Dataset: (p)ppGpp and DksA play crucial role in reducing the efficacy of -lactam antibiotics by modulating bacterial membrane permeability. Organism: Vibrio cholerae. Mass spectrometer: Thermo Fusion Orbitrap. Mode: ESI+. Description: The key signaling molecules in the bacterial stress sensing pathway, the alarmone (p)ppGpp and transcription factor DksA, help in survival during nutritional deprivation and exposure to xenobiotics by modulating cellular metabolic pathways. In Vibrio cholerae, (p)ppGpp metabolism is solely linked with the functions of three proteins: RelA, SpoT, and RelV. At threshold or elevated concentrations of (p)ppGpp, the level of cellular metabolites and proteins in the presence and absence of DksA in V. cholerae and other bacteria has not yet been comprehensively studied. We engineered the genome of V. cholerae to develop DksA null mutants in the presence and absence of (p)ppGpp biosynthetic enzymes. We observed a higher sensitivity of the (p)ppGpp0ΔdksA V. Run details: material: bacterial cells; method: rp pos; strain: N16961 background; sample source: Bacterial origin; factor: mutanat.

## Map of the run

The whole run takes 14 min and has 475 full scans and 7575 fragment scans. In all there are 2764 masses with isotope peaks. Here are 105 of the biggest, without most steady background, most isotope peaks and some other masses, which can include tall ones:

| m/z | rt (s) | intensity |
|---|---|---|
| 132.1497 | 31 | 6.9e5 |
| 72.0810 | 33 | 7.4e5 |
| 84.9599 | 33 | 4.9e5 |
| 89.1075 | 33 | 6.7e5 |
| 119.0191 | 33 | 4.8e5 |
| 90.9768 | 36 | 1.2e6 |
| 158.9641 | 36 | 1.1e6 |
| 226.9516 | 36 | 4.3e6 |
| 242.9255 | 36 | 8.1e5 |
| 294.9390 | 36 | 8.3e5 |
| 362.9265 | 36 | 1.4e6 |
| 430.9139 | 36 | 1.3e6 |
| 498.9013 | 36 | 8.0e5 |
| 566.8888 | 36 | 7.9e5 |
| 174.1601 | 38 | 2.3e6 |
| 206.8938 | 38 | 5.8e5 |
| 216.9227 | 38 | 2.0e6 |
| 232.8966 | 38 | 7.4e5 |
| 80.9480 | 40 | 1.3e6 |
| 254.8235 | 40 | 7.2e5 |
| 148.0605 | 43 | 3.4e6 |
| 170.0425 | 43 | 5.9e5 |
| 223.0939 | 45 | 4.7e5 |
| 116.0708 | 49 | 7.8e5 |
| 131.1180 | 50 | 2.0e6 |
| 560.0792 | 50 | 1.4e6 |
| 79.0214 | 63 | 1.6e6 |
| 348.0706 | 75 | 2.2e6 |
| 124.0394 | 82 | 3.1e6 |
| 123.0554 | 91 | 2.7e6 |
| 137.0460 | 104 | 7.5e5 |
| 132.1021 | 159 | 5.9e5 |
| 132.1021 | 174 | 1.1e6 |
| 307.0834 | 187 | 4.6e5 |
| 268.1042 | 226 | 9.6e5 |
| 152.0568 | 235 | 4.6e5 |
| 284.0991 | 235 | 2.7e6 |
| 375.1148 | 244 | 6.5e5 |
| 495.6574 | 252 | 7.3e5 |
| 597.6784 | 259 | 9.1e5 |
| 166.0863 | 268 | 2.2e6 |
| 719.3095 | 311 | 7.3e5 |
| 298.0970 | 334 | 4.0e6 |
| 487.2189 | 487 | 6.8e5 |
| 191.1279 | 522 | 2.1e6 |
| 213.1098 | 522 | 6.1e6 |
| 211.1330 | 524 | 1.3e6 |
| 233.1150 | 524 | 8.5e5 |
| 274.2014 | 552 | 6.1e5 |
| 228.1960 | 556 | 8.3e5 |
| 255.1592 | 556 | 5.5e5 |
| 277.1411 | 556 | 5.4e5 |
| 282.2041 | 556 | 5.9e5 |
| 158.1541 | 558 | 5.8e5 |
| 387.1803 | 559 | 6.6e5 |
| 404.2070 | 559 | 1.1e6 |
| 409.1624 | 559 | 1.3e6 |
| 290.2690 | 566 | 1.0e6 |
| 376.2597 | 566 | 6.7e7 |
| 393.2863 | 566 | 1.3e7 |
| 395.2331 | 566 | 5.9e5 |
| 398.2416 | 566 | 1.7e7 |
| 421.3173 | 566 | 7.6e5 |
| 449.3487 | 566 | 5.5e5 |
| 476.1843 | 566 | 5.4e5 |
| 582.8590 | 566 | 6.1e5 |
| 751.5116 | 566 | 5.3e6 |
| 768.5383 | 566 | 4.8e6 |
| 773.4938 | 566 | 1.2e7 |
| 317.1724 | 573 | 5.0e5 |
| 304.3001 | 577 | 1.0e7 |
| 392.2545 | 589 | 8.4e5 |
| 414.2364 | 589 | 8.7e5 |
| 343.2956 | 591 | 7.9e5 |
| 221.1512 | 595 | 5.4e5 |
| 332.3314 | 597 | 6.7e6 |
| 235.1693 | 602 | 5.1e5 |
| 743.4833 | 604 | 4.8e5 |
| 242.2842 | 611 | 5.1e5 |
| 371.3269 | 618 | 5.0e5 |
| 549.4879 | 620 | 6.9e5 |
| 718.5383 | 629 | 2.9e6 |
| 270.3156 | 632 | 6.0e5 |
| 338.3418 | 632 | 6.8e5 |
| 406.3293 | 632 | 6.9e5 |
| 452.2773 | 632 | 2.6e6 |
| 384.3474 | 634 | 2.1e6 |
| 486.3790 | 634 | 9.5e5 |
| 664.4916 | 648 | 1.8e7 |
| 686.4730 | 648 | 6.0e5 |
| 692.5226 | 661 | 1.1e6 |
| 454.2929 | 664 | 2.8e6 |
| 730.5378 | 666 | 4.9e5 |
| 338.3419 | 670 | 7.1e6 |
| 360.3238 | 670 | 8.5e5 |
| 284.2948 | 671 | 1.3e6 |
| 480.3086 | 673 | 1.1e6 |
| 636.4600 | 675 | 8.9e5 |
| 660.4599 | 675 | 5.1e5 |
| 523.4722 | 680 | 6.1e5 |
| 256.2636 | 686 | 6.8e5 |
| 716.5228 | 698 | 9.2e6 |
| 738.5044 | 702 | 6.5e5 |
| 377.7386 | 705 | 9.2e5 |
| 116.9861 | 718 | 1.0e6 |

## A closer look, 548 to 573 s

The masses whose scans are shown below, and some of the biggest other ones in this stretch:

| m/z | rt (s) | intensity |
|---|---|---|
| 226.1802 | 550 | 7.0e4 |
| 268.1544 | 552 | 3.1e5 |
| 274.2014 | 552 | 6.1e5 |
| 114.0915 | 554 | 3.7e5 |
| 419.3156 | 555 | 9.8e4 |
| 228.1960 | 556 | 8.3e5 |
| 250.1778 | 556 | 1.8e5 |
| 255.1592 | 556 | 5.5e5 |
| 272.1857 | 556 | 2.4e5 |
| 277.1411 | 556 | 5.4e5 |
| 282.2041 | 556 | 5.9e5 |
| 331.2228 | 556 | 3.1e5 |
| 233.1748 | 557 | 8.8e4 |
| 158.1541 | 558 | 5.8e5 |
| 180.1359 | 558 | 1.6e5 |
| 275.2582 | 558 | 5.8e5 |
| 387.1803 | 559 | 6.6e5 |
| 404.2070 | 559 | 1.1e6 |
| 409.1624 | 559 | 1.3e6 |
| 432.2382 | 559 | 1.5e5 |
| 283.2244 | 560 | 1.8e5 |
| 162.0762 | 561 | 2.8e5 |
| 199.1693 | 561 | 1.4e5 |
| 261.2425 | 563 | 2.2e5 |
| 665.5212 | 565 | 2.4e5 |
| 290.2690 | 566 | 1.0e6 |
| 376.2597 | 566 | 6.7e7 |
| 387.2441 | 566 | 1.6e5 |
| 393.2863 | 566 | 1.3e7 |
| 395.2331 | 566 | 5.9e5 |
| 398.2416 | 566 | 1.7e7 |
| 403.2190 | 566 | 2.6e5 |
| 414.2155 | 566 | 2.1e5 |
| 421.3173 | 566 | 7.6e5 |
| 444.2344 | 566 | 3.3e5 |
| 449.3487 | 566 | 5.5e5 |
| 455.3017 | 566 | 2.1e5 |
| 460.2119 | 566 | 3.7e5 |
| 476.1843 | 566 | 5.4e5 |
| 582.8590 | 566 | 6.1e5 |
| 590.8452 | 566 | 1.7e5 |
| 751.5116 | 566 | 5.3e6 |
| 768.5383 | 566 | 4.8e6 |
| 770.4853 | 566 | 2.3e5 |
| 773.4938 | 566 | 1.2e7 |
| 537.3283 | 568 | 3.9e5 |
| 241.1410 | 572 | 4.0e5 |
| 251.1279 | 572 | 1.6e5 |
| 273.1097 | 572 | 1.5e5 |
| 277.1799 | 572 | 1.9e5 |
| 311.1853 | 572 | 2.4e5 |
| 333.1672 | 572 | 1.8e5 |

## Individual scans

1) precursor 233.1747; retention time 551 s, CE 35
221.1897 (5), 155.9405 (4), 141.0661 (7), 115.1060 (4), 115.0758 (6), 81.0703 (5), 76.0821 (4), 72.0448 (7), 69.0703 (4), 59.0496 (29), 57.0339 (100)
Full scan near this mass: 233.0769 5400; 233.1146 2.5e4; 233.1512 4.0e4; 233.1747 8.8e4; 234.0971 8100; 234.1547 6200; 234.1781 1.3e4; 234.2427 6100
The ion is C12H25O4+.
Possible structures (probability): 0.05 C=CCOCC(C)OCC(C)OCC(C)O as [M+H]+; 0.05 Tetrapropylene glycol, CC(O)COC(C)COC(C)COC(C)CO as [M+H-H2O]+; 0.90 other
Peak formulas, by exact mass: m/z 115.0758 C6H11O2+; m/z 81.0703 C6H9+; m/z 69.0703 C5H9+; m/z 59.0496 C3H7O+; m/z 57.0339 C3H5O+

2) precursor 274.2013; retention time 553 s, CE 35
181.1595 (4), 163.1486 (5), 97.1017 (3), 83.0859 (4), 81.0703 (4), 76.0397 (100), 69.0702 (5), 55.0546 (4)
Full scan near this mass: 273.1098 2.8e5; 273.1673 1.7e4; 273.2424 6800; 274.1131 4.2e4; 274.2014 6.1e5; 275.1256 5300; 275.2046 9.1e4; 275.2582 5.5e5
Level 3: C14H27NO4 | [M+H]+ | 3-hydroxylauroyl glycine or isomer | CCCCCCCCCC(O)CC(=O)NCC(=O)O Chain isomers are possible.
Peak formulas, by exact mass: m/z 181.1595 C12H21O+ (loss of C2H7NO3); m/z 163.1486 C12H19+; m/z 97.1017 C7H13+; m/z 83.0859 C6H11+; m/z 81.0703 C6H9+; m/z 76.0397 C2H6NO2+; m/z 69.0702 C5H9+; m/z 55.0546 C4H7+

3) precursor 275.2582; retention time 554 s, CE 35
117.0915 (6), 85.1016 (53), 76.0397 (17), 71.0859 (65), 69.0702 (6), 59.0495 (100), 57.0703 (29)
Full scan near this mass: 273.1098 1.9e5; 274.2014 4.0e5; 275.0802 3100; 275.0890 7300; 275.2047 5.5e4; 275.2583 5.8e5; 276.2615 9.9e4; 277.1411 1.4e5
Likely formula C16H34O3 ([M+H]+, ion C16H35O3+).
Possible structures for C16H34O3 [M+H]+ (probability): 0.11 1-(1-decoxypropan-2-yloxy)propan-2-ol, CCCCCCCCCCOCC(C)OCC(C)O; 0.08 CC(C)CCCC(C)CCOCC(C)OCC(C)O (in silico); 0.81 other
Peak formulas, by exact mass: m/z 117.0915 C6H13O2+; m/z 85.1016 C6H13+; m/z 71.0859 C5H11+; m/z 69.0702 C5H9+; m/z 59.0495 C3H7O+; m/z 57.0703 C4H9+

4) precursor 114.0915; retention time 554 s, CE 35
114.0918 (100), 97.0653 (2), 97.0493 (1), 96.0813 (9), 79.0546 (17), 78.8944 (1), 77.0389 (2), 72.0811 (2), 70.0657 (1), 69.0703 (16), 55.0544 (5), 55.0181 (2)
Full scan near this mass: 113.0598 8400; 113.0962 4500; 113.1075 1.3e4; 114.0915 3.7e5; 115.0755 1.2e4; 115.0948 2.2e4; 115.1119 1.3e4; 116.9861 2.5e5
The ion is C6H12NO+.
Peak formulas, by exact mass: m/z 114.0918 C6H12NO+ (precursor); m/z 97.0653 C6H9O+ (loss of NH3); m/z 96.0813 C6H10N+ (loss of H2O); m/z 79.0546 C6H7+ (loss of H2O + NH3); m/z 72.0811 C4H10N+ (loss of C2H2O); m/z 70.0657 C4H8N+ (loss of C2H4O); m/z 69.0703 C5H9+ (loss of CH3NO); m/z 55.0544 C4H7+ (loss of C2H5NO); m/z 55.0181 C3H3O+ (loss of C3H9N)

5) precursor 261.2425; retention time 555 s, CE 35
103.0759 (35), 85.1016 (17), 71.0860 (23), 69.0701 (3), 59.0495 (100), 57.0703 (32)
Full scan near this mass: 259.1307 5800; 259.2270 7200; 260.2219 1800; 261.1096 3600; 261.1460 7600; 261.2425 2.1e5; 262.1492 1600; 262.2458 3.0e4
Likely formula C15H32O3 ([M+H]+, ion C15H33O3+). Class: Organooxygen compounds.
Possible structures for C15H32O3 [M+H]+ (probability): 0.45 1-[2-(2-methoxyethoxy)ethoxy]decane, CCCCCCCCCCOCCOCCOC; 0.55 other
Peak formulas, by exact mass: m/z 103.0759 C5H11O2+; m/z 85.1016 C6H13+; m/z 71.0860 C5H11+; m/z 59.0495 C3H7O+; m/z 57.0703 C4H9+

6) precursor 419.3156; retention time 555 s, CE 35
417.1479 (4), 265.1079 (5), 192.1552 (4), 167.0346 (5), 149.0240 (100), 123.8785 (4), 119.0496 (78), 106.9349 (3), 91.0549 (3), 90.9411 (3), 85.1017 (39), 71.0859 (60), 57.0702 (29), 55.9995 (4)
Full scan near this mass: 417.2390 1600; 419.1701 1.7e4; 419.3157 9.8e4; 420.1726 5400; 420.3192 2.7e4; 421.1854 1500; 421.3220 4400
Best formula C26H42O4 as [M+H]+; not identified further.
Peak formulas, by exact mass: m/z 167.0346 C8H7O4+; m/z 149.0240 C8H5O3+; m/z 119.0496 C8H7O+; m/z 85.1017 C6H13+; m/z 71.0859 C5H11+; m/z 57.0702 C4H9+

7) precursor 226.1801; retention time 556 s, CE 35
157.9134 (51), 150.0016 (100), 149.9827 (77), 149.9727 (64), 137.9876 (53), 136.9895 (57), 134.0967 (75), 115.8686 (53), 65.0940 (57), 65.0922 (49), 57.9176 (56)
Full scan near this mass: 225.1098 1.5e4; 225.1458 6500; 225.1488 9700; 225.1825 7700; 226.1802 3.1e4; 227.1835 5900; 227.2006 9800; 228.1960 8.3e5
The ion is C13H24NO2+. This scan alone may not settle the call. Much of the strong signal is not assigned to this ion.

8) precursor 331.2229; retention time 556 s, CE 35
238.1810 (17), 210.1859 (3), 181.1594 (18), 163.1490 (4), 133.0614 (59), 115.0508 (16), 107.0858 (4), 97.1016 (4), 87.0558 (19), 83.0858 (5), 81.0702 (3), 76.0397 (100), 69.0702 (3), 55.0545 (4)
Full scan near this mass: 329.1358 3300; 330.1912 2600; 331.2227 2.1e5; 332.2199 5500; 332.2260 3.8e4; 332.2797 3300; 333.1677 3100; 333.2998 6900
Likely formula C16H30N2O5 ([M+H]+, ion C16H31N2O5+).
Possible structures for C16H30N2O5 [M+H]+ (probability): 0.20 CCCCCCCCCC(O)CC(=O)NCC(=O)NCC(=O)O (in silico); 0.80 other
Peak formulas, by exact mass: m/z 238.1810 C14H24NO2+ (loss of C2H7NO3); m/z 181.1594 C12H21O+; m/z 163.1490 C12H19+; m/z 133.0614 C4H9N2O3+; m/z 115.0508 C4H7N2O2+; m/z 87.0558 C3H7N2O+; m/z 83.0858 C6H11+; m/z 76.0397 C2H6NO2+; m/z 55.0545 C4H7+

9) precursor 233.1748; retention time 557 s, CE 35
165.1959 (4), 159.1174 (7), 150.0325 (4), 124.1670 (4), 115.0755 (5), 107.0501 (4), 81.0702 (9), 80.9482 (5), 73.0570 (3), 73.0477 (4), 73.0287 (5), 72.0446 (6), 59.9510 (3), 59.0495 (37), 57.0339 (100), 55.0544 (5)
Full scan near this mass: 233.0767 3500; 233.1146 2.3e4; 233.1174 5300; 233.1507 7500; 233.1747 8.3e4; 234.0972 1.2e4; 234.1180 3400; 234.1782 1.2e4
The ion is C12H25O4+.
Possible structures (probability): 0.05 C=CCOCC(C)OCC(C)OCC(C)O as [M+H]+; 0.05 Tetrapropylene glycol, CC(O)COC(C)COC(C)COC(C)CO as [M+H-H2O]+; 0.90 other
Peak formulas, by exact mass: m/z 115.0755 C6H11O2+; m/z 81.0702 C6H9+; m/z 73.0287 C3H5O2+; m/z 59.0495 C3H7O+; m/z 57.0339 C3H5O+; m/z 55.0544 C4H7+

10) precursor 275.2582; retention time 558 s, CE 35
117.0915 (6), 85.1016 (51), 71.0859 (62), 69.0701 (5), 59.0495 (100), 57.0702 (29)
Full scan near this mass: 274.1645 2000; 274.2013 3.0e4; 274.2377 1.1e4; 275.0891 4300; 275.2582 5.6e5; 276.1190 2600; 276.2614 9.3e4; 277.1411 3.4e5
Likely formula C16H34O3 ([M+H]+, ion C16H35O3+).
Possible structures for C16H34O3 [M+H]+ (probability): 0.11 1-(1-decoxypropan-2-yloxy)propan-2-ol, CCCCCCCCCCOCC(C)OCC(C)O; 0.08 CC(C)CCCC(C)CCOCC(C)OCC(C)O (in silico); 0.81 other
Peak formulas, by exact mass: m/z 117.0915 C6H13O2+; m/z 85.1016 C6H13+; m/z 71.0859 C5H11+; m/z 69.0701 C5H9+; m/z 59.0495 C3H7O+; m/z 57.0702 C4H9+

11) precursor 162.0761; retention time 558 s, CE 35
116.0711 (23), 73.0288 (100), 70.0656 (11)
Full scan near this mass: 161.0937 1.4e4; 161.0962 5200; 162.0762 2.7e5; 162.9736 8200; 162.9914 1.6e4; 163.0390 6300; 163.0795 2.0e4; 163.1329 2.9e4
The ion is C6H12NO4+.
Peak formulas, by exact mass: m/z 116.0711 C5H10NO2+ (loss of CH2O2); m/z 73.0288 C3H5O2+ (loss of C3H7NO2); m/z 70.0656 C4H8N+ (loss of C2H4O4)

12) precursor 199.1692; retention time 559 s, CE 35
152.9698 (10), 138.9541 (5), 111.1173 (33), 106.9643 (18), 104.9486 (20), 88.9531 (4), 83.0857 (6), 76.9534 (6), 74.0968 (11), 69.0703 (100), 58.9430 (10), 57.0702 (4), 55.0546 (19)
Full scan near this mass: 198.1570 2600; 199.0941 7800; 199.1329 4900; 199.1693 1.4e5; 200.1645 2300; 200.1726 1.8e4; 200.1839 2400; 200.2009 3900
The ion is C12H23O2+.
Peak formulas, by exact mass: m/z 111.1173 C8H15+ (loss of C4H8O2); m/z 83.0857 C6H11+; m/z 69.0703 C5H9+; m/z 55.0546 C4H7+

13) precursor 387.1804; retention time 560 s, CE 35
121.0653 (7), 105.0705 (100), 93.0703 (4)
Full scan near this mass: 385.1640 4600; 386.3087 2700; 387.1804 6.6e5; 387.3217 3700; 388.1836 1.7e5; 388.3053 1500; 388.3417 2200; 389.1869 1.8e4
The ion is C22H27O6+.
Peak formulas, by exact mass: m/z 121.0653 C8H9O+; m/z 105.0705 C8H9+

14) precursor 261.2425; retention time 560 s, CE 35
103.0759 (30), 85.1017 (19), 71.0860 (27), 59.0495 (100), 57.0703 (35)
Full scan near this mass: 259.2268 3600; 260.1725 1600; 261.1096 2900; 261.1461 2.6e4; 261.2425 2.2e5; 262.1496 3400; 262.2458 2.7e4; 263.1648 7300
Likely formula C15H32O3 ([M+H]+, ion C15H33O3+).
Possible structures for C15H32O3 [M+H]+ (probability): 0.45 1-[2-(2-methoxyethoxy)ethoxy]decane, CCCCCCCCCCOCCOCCOC; 0.55 other
Peak formulas, by exact mass: m/z 103.0759 C5H11O2+; m/z 85.1017 C6H13+; m/z 71.0860 C5H11+; m/z 59.0495 C3H7O+; m/z 57.0703 C4H9+

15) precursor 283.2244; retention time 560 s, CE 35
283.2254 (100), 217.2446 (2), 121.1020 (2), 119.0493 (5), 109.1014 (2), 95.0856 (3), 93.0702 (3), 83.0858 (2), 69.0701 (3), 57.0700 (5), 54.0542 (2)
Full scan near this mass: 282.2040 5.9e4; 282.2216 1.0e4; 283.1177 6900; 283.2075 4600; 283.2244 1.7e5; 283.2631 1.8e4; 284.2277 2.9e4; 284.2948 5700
Likely formula C15H32O3 ([M+Na]+, ion C15H32NaO3+). This ion alone may not settle the call.
Peak formulas, by exact mass: m/z 283.2254 C15H32NaO3+ (precursor); m/z 121.1020 C9H13+; m/z 109.1014 C8H13+; m/z 95.0856 C7H11+; m/z 93.0702 C7H9+; m/z 83.0858 C6H11+; m/z 69.0701 C5H9+; m/z 57.0700 C4H9+

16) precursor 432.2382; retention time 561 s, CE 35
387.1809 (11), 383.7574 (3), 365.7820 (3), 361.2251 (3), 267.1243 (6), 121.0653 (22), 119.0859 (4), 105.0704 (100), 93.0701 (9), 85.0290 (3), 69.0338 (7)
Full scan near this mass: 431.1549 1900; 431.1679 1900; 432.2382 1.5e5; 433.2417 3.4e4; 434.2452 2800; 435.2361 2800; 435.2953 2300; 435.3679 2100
Best ion formula, uncertain: C24H34NO6+.
Peak formulas, by exact mass: m/z 387.1809 C22H27O6+ (loss of C2H7N); m/z 267.1243 C14H19O5+; m/z 121.0653 C8H9O+; m/z 119.0859 C9H11+; m/z 105.0704 C8H9+; m/z 93.0701 C7H9+; m/z 69.0338 C4H5O+

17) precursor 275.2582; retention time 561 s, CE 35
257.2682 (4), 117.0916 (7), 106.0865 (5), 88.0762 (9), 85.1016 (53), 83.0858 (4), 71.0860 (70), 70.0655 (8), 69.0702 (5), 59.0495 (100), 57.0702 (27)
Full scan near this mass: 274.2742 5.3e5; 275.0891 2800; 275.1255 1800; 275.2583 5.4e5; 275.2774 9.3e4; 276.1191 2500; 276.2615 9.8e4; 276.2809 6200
Likely formula C16H34O3 ([M+H]+, ion C16H35O3+).
Possible structures for C16H34O3 [M+H]+ (probability): 0.11 1-(1-decoxypropan-2-yloxy)propan-2-ol, CCCCCCCCCCOCC(C)OCC(C)O; 0.08 CC(C)CCCC(C)CCOCC(C)OCC(C)O (in silico); 0.81 other
Peak formulas, by exact mass: m/z 117.0916 C6H13O2+; m/z 85.1016 C6H13+; m/z 71.0860 C5H11+; m/z 69.0702 C5H9+; m/z 59.0495 C3H7O+; m/z 57.0702 C4H9+

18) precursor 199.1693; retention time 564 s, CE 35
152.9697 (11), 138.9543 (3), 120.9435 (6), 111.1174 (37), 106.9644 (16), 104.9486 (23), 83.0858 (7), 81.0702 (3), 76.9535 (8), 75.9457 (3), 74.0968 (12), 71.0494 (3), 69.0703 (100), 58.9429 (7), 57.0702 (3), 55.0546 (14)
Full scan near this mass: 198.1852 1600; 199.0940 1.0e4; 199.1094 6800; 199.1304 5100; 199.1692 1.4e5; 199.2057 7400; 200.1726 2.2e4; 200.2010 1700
The ion is C12H23O2+.
Peak formulas, by exact mass: m/z 111.1174 C8H15+ (loss of C4H8O2); m/z 83.0858 C6H11+; m/z 69.0703 C5H9+; m/z 55.0546 C4H7+

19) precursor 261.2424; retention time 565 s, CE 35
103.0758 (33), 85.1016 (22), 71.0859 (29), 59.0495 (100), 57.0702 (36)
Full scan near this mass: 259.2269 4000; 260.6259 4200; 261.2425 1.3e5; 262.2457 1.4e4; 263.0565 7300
Likely formula C15H32O3 ([M+H]+, ion C15H33O3+). Class: Organooxygen compounds.
Possible structures for C15H32O3 [M+H]+ (probability): 0.45 1-[2-(2-methoxyethoxy)ethoxy]decane, CCCCCCCCCCOCCOCCOC; 0.55 other
Peak formulas, by exact mass: m/z 103.0758 C5H11O2+; m/z 85.1016 C6H13+; m/z 71.0859 C5H11+; m/z 59.0495 C3H7O+; m/z 57.0702 C4H9+

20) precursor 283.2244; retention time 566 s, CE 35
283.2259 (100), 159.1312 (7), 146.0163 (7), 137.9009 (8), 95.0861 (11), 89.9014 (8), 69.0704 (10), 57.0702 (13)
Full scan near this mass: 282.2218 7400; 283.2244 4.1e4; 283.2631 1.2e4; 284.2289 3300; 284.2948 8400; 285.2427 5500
Likely formula C15H32O3 ([M+Na]+, ion C15H32NaO3+). This ion alone may not settle the call.
Peak formulas, by exact mass: m/z 283.2259 C15H32NaO3+ (precursor); m/z 95.0861 C7H11+; m/z 69.0704 C5H9+; m/z 57.0702 C4H9+

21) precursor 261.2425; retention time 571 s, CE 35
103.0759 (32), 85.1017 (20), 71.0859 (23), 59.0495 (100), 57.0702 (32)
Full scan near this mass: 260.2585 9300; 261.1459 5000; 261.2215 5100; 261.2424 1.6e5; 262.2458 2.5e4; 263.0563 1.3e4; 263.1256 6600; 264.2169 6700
Likely formula C15H32O3 ([M+H]+, ion C15H33O3+).
Possible structures for C15H32O3 [M+H]+ (probability): 0.45 1-[2-(2-methoxyethoxy)ethoxy]decane, CCCCCCCCCCOCCOCCOC; 0.55 other
Peak formulas, by exact mass: m/z 103.0759 C5H11O2+; m/z 85.1017 C6H13+; m/z 71.0859 C5H11+; m/z 59.0495 C3H7O+; m/z 57.0702 C4H9+

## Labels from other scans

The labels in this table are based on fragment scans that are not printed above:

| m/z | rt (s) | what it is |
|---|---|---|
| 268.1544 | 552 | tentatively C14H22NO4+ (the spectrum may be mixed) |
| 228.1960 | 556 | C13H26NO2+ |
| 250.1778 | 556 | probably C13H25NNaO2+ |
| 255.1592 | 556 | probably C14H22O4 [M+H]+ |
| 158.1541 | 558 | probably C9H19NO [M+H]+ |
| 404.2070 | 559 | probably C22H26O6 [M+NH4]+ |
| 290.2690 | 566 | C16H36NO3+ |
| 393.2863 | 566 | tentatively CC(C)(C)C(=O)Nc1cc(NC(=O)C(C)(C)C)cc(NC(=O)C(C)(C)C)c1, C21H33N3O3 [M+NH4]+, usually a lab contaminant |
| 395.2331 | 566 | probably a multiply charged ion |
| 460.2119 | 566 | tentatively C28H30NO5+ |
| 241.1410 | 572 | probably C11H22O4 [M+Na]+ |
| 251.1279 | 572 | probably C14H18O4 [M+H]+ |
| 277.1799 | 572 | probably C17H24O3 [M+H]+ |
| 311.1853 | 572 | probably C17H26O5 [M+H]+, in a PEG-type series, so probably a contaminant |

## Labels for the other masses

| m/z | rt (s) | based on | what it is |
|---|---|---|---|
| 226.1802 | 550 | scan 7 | probably C13H24NO2+ (the spectrum may be mixed) |
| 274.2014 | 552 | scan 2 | tentatively 3-hydroxylauroyl glycine or an isomer, C14H27NO4 [M+H]+ |
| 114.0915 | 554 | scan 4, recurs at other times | C6H12NO+ (perhaps background, or a peak's tail) |
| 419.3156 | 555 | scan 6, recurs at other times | probably C26H42O4 [M+H]+ (perhaps background, or a peak's tail) |
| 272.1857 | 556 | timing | probably [M+NH4]+ of the molecule that gives 255.1592 (C14H22O4) |
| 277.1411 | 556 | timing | probably [M+Na]+ of the molecule that gives 255.1592 (C14H22O4) |
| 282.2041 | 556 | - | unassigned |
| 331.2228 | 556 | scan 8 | probably C16H30N2O5 [M+H]+ |
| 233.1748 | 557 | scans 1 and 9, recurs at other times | C12H25O4+ (perhaps background, or a peak's tail) |
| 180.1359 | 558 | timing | probably [M+Na]+ of the molecule that gives 158.1541 (C9H19NO) |
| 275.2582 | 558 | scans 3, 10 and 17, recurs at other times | probably C16H34O3 [M+H]+ (perhaps background, or a peak's tail) |
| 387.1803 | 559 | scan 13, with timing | probably [M+H]+ of the molecule that gives 404.2070 (C22H26O6) |
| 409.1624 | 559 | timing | probably [M+Na]+ of the molecule that gives 404.2070 (C22H26O6) |
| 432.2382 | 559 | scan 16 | tentatively C24H34NO6+ |
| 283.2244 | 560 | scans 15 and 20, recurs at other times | probably C15H32O3 [M+Na]+ (perhaps background, or a peak's tail) |
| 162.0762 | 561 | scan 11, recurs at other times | C6H12NO4+ (perhaps background, or a peak's tail) |
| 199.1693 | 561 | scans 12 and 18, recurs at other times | C12H23O2+ (perhaps background, or a peak's tail) |
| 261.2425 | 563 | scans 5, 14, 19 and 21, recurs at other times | probably C15H32O3 [M+H]+ (perhaps background, or a peak's tail) |
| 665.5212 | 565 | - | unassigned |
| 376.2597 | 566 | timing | probably [M+H]+ of the molecule that gives 393.2863 (C21H33N3O3), usually a lab contaminant |
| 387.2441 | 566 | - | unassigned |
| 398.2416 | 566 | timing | probably [M+Na]+ of the molecule that gives 393.2863 (C21H33N3O3), usually a lab contaminant |
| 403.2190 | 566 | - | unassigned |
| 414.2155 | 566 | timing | probably [M+K]+ of the molecule that gives 393.2863 (C21H33N3O3), usually a lab contaminant |
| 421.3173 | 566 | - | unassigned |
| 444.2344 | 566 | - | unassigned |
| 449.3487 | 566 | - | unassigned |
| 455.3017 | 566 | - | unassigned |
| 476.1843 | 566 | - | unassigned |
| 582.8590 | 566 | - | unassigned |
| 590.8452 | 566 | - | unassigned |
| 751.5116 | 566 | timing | probably [2M+H]+ of the molecule that gives 393.2863 (C21H33N3O3), usually a lab contaminant |
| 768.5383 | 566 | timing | probably [2M+NH4]+ of the molecule that gives 393.2863 (C21H33N3O3), usually a lab contaminant |
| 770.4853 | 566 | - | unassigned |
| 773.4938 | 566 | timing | probably [2M+Na]+ of the molecule that gives 393.2863 (C21H33N3O3), usually a lab contaminant |
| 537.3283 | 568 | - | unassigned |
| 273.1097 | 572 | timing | probably [M+Na]+ of the molecule that gives 251.1279 (C14H18O4) |
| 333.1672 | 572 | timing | probably [M+Na]+ of the molecule that gives 311.1853 (C17H26O5), in a PEG-type series, so probably a contaminant |

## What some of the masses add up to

- At 556 s, 3 masses probably come from one molecule, C14H22O4: 255.1592 [M+H]+, 277.1411 [M+Na]+ and 272.1857 [M+NH4]+.
- At 558 s, 2 masses probably come from one molecule, C9H19NO: 158.1541 [M+H]+ and 180.1359 [M+Na]+.
- At 559 s, 3 masses probably come from one molecule, C22H26O6: 404.2070 [M+NH4]+, 387.1803 [M+H]+ and 409.1624 [M+Na]+.
- At 566 s, 7 masses probably come from one molecule, tentatively CC(C)(C)C(=O)Nc1cc(NC(=O)C(C)(C)C)cc(NC(=O)C(C)(C)C)c1 (C21H33N3O3), usually a lab contaminant: 393.2863 [M+NH4]+, 376.2597 [M+H]+, 398.2416 [M+Na]+, 414.2155 [M+K]+, 751.5116 [2M+H]+, 773.4938 [2M+Na]+ and 768.5383 [2M+NH4]+.
- At 572 s, 2 masses probably come from one molecule, C17H26O5, in a PEG-type series, so probably a contaminant: 311.1853 [M+H]+ and 333.1672 [M+Na]+.
- At 572 s, 2 masses probably come from one molecule, C14H18O4: 251.1279 [M+H]+ and 273.1097 [M+Na]+.